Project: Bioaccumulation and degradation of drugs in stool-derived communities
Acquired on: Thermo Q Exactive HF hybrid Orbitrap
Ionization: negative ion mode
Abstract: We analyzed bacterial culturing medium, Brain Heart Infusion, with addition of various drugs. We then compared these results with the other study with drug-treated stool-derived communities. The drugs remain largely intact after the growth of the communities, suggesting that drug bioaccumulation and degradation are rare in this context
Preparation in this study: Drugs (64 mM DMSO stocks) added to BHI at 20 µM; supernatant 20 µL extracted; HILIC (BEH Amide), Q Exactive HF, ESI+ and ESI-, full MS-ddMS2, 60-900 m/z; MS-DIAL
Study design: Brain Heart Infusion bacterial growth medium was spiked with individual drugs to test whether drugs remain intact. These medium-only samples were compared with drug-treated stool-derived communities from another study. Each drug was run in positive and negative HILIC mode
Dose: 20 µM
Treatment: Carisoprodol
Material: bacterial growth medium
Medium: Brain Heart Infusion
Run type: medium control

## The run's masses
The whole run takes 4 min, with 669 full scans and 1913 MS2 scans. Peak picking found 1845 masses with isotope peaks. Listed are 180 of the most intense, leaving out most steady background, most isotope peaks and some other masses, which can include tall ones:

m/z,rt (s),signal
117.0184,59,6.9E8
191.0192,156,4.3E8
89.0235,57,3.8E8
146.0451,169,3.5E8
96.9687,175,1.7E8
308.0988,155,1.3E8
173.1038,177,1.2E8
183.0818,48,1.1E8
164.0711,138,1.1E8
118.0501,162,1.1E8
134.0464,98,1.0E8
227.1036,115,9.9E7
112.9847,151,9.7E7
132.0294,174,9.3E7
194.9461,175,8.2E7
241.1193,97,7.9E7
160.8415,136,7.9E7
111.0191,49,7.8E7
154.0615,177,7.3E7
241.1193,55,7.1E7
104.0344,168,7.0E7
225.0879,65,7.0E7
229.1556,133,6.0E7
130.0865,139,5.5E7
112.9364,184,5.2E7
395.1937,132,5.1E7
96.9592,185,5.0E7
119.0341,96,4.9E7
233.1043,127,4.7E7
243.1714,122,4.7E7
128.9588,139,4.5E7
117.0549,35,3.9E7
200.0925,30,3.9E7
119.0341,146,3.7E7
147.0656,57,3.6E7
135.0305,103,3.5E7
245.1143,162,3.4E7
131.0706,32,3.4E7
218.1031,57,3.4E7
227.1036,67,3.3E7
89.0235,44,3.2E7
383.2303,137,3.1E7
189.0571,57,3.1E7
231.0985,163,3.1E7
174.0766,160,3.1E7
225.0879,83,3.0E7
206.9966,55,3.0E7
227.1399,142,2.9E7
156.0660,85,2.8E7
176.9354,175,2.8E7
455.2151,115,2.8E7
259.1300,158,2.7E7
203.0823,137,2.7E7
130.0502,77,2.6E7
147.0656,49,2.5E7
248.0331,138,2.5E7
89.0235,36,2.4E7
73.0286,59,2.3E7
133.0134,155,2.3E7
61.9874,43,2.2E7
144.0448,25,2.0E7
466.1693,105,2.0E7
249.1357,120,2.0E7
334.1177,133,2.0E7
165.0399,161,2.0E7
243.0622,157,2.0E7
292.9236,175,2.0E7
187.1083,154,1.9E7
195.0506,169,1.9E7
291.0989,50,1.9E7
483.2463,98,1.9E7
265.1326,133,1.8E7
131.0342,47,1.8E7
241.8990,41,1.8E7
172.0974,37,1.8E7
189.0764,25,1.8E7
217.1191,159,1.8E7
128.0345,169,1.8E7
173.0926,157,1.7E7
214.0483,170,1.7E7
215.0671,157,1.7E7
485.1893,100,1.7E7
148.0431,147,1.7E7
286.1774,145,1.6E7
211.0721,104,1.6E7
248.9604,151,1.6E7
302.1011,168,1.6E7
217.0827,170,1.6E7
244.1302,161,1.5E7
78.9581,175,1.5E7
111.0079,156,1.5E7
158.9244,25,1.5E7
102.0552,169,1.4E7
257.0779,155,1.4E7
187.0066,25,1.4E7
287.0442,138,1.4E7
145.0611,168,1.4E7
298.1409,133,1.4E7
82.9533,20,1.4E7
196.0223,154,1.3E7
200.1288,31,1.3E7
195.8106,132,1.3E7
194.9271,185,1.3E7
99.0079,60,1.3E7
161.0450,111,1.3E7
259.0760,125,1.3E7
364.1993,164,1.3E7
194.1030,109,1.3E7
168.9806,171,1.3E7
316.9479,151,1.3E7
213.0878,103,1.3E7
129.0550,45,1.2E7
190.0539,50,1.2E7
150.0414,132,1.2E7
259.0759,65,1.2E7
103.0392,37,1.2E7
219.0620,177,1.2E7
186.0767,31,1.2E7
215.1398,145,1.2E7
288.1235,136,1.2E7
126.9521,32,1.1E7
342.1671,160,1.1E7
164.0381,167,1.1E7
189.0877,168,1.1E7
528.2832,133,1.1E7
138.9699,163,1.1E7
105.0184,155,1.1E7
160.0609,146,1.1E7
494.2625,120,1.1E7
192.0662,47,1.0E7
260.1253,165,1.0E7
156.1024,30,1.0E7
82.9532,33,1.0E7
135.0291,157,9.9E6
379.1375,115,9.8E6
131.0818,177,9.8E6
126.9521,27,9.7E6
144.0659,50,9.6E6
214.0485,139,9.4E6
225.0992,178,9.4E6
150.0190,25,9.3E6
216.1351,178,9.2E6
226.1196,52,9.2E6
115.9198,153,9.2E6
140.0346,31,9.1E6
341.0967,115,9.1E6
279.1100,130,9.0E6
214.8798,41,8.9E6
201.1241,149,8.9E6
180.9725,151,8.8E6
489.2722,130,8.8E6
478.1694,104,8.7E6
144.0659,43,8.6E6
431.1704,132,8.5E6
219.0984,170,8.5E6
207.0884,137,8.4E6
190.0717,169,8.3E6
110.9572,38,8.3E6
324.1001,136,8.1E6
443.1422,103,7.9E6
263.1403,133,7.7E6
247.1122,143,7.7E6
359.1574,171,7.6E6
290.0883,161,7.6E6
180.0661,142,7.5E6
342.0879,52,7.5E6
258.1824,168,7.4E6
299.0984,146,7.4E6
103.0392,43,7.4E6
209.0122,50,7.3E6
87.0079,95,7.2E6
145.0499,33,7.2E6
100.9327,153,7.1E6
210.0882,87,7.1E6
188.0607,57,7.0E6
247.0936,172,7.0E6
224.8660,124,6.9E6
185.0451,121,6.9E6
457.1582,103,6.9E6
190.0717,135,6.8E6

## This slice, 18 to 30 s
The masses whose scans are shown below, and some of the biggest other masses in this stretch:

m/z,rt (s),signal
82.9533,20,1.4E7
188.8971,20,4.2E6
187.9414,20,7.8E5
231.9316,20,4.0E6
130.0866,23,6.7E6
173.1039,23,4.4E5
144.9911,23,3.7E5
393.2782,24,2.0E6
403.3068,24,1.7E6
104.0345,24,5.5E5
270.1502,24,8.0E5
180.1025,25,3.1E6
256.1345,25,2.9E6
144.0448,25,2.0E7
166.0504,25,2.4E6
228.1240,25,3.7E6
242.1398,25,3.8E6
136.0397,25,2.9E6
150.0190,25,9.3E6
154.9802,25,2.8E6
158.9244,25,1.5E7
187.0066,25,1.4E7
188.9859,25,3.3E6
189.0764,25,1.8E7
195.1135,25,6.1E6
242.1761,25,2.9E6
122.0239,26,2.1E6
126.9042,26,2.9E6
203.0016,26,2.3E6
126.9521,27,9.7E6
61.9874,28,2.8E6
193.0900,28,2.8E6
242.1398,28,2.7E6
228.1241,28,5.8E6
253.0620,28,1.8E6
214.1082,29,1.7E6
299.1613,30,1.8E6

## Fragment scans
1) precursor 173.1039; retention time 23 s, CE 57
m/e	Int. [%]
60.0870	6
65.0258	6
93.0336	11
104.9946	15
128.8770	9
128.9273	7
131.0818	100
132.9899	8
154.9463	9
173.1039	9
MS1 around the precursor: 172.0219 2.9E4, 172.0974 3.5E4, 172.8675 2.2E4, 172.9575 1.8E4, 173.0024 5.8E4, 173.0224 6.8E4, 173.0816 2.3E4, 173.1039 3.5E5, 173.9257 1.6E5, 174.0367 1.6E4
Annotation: Tentatively Arginine, NC(N)=NCCCC(N)C(=O)O (C6H14N4O2, [M-H]-). (p = 0.63). Likely class: Carboxylic acids and derivatives.
Candidates for C6H14N4O2 [M-H]-, with the chance of each:
- Arginine, NC(N)=NCCCC(N)C(=O)O 0.63
- not listed 0.37
Fragment ions:
- m/z 173.1039 C6H13N4O2- precursor
- m/z 131.0818 C5H11N2O2- loss of CH2N2

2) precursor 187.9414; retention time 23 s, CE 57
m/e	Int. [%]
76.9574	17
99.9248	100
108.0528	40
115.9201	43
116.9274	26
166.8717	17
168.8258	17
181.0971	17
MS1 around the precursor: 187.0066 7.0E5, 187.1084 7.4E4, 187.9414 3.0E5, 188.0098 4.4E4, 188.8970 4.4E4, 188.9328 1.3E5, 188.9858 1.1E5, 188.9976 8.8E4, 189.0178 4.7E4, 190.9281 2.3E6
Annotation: Reads as inorganic or metal-containing ion. (p = 0.80)

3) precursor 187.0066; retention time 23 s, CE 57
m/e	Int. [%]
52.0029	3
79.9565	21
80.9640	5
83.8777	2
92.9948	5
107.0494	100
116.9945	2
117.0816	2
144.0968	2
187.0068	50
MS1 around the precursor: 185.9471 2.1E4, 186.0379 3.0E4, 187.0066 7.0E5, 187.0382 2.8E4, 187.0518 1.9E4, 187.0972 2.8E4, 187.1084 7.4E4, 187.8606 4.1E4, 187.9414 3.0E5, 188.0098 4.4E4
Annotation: Likely p-Cresol sulfate, Cc1ccc(OS(=O)(=O)O)cc1 (C7H8O4S, [M-H]-). (p = 0.73). Likely class: Organic sulfuric acids and derivatives.
Candidates for C7H8O4S [M-H]-, with the chance of each:
- p-Cresol sulfate, Cc1ccc(OS(=O)(=O)O)cc1 0.73
- o-cresol sulfate, Cc1ccccc1OS(=O)(=O)O 0.05
- not listed 0.22
Fragment ions:
- m/z 187.0068 C7H7O4S- precursor
- m/z 107.0494 C7H7O- (piece *Oc1ccc(C)cc1)
- m/z 80.9640 HO3S-

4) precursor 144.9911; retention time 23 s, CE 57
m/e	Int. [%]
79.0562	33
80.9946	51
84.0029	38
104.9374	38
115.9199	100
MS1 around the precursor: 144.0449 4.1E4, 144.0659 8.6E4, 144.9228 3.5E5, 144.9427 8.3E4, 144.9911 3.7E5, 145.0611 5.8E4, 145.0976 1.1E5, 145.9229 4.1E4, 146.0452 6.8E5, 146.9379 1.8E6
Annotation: Best ion formula, uncertain: C3HF4O2-. Some main peaks are unassigned, so the spectrum may be mixed. The spectrum may be mixed.

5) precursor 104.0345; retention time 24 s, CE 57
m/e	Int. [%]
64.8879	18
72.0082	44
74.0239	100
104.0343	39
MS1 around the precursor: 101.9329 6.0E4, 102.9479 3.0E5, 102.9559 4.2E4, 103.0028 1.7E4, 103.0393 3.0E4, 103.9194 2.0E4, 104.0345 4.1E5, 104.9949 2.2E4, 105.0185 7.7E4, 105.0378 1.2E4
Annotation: Best ion formula, uncertain: C3H6NO3-. (p = 0.78).
Fragment ions:
- m/z 104.0343 C3H6NO3- precursor
- m/z 74.0239 C2H4NO2- loss of CH2O
- m/z 72.0082 C2H2NO2- loss of CH4O

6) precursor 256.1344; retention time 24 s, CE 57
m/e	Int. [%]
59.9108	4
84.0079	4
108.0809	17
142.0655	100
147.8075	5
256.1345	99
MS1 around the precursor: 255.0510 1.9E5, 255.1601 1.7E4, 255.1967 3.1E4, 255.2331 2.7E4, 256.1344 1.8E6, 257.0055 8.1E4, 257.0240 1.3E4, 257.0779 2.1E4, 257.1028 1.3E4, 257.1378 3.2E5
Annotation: C16H18NO2-; most likely C16H19NO2 as [M-H]-. No structure assigned. (p = 0.73).
Fragment ions:
- m/z 256.1345 C16H18NO2- precursor
- m/z 142.0655 C10H8N-
- m/z 108.0809 C7H10N-
- m/z 84.0079 C3H2NO2-

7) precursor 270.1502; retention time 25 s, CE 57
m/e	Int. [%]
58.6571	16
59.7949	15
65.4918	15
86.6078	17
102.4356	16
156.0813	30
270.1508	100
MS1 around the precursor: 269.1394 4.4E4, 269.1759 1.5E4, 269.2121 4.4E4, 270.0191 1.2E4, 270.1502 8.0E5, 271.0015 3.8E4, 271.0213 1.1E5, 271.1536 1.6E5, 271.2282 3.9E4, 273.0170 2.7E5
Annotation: Best ion formula, uncertain: C17H20NO2-. This scan alone may not settle the call.

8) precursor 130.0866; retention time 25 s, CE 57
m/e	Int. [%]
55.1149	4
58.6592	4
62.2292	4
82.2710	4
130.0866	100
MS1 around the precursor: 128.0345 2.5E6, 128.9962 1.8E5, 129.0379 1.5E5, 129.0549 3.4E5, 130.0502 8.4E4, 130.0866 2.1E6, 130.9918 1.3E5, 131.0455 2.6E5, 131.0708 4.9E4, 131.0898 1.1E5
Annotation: Best ion formula, uncertain: C6H12NO2-. This scan alone may not settle the call.

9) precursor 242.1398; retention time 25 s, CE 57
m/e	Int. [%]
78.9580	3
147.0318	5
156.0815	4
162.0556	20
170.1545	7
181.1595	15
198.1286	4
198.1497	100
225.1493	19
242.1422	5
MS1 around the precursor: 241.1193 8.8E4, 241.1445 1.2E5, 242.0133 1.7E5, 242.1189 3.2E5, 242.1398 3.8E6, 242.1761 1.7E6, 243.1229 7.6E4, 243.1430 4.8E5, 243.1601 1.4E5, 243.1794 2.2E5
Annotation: Best ion formula, uncertain: C12H20NO4-. (p = 0.56).
Fragment ions:
- m/z 198.1497 C11H20NO2- loss of CO2
- m/z 170.1545 C10H20NO- loss of C2O3
- m/z 162.0556 C9H8NO2-
- m/z 156.0815 C11H10N-

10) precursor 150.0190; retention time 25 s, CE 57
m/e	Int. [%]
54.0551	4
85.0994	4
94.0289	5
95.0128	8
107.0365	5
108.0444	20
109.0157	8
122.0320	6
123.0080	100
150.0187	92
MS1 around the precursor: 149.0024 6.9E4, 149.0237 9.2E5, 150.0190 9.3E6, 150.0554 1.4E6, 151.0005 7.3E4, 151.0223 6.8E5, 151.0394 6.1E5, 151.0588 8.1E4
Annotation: Best ion formula, uncertain: C7H4NO3-. (p = 0.52).
Candidates for C7H5NO3 [M-H]-, with the chance of each:
- N-(3,6-dioxocyclohexa-1,4-dien-1-yl)formamide, O=CNC1=CC(=O)C=CC1=O 0.07
- 1,3-benzoxazole-4,7-diol, Oc1ccc(O)c2ocnc12 0.06
- O=CNC1=CC(=O)C(=O)C=C1 (in silico) 0.05
- 1,3-benzoxazole-6,7-diol, Oc1ccc2ncoc2c1O 0.03
- not listed 0.79
Fragment ions:
- m/z 150.0187 C7H4NO3- precursor
- m/z 95.0128 C5H3O2- loss of C2HNO
- m/z 94.0289 C5H4NO- loss of C2O2

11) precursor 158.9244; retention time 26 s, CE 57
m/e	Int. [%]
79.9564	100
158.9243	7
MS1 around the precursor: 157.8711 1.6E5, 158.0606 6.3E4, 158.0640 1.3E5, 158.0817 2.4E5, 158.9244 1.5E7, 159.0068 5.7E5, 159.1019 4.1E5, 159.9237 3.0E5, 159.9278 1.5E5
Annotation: Likely (sulfodisulfanyl)methane, CSSS(=O)(=O)O (CH4O3S3, [M-H]-). (p = 0.74).
Candidates for CH4O3S3 [M-H]-, with the chance of each:
- (sulfodisulfanyl)methane, CSSS(=O)(=O)O 0.74
- not listed 0.26

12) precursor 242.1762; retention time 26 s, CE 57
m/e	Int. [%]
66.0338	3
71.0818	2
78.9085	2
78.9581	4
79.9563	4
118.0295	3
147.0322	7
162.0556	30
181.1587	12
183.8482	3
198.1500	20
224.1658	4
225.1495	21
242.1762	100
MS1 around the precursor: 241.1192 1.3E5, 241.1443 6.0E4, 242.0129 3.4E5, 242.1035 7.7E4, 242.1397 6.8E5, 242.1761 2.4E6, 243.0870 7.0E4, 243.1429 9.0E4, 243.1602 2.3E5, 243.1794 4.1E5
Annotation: Best ion formula, uncertain: C13H24NO3-. This scan alone may not settle the call. (p = 0.70).
Fragment ions:
- m/z 242.1762 C13H24NO3- precursor
- m/z 225.1495 C13H21O3- loss of NH3
- m/z 224.1658 C13H22NO2- loss of H2O
- m/z 198.1500 C11H20NO2- loss of C2H4O
- m/z 181.1587 C12H21O- loss of CH3NO2
- m/z 66.0338 C4H4N-

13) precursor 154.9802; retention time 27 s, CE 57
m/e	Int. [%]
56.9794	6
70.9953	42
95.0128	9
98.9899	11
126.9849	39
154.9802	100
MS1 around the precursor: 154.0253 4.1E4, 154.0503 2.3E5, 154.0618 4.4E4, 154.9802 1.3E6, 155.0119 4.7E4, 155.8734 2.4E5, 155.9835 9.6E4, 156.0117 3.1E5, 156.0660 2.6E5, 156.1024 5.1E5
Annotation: C6H3O3S-; most likely C6H4O3S as [M-H]-. No structure assigned. (p = 0.76).
Candidates for C6H4O3S [M-H]-, with the chance of each:
- 2-hydroxy-6-sulfanylcyclohexa-2,5-diene-1,4-dione, O=C1C=C(O)C(=O)C(S)=C1 0.19
- 2-hydroxy-3-sulfanylcyclohexa-2,5-diene-1,4-dione, O=C1C=CC(=O)C(S)=C1O 0.19
- thieno[3,2-b]furan-2,5-diol, Oc1cc2sc(O)cc2o1 0.04
- not listed 0.58
Fragment ions:
- m/z 154.9802 C6H3O3S- precursor
- m/z 126.9849 C5H3O2S- loss of CO
- m/z 98.9899 C4H3OS- loss of C2O2
- m/z 95.0128 C5H3O2- loss of COS
- m/z 70.9953 C3H3S- loss of C3O3
- m/z 56.9794 C2HS- loss of C4H2O3

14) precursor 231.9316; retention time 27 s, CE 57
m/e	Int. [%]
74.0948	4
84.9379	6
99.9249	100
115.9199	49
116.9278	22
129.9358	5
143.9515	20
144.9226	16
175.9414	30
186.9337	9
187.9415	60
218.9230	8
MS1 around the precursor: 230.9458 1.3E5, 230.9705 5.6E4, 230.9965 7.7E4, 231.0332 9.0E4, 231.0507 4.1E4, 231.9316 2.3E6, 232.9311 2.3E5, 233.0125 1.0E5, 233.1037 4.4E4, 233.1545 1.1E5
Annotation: Reads as inorganic or metal-containing ion. (p = 0.80)

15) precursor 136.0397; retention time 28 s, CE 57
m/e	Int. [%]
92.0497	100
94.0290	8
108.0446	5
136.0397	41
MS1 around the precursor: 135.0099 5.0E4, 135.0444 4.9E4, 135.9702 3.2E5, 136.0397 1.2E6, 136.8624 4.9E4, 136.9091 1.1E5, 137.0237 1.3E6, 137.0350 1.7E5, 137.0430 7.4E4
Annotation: C7H6NO2-; most likely C7H7NO2 as [M-H]-. No structure assigned. (p = 0.87).
Candidates for C7H7NO2 [M-H]-, with the chance of each:
- 3-Pyridylacetic acid, O=C(O)Cc1cccnc1 0.37
- 2-Pyridylacetic acid, O=C(O)Cc1ccccn1 0.08
- not listed 0.55
Fragment ions:
- m/z 136.0397 C7H6NO2- precursor
- m/z 108.0446 C6H6NO- loss of CO
- m/z 94.0290 C5H4NO- loss of C2H2O
- m/z 92.0497 C6H6N- loss of CO2

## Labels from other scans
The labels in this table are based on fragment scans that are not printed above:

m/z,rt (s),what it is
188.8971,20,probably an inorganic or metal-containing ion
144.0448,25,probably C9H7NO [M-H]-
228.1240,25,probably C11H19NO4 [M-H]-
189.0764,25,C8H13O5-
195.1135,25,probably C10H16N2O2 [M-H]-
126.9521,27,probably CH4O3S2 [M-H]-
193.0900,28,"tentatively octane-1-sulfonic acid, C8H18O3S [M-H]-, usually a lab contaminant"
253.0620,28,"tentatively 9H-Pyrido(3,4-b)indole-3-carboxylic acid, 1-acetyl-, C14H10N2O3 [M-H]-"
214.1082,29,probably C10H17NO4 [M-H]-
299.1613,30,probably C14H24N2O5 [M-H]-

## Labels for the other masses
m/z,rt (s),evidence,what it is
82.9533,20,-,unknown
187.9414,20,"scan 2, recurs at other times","probably an inorganic or metal-containing ion (perhaps background, or a peak's tail)"
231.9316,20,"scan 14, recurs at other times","probably an inorganic or metal-containing ion (perhaps background, or a peak's tail)"
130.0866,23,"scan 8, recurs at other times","tentatively C6H12NO2- (perhaps background, or a peak's tail)"
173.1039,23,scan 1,"tentatively Arginine, C6H14N4O2 [M-H]-"
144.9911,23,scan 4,tentatively C3HF4O2- (the spectrum may be mixed)
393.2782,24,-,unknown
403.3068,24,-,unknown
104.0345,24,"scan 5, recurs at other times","tentatively C3H6NO3- (perhaps background, or a peak's tail)"
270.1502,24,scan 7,tentatively C17H20NO2-
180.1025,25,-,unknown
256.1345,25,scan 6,probably C16H19NO2 [M-H]-
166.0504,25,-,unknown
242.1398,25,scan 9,tentatively C12H20NO4-
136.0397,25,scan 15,probably C7H7NO2 [M-H]-
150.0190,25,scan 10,tentatively C7H4NO3-
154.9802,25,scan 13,probably C6H4O3S [M-H]-
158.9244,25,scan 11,"likely (sulfodisulfanyl)methane, CH4O3S3 [M-H]-"
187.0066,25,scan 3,"likely p-Cresol sulfate, C7H8O4S [M-H]-"
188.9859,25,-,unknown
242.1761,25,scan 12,tentatively C13H24NO3-
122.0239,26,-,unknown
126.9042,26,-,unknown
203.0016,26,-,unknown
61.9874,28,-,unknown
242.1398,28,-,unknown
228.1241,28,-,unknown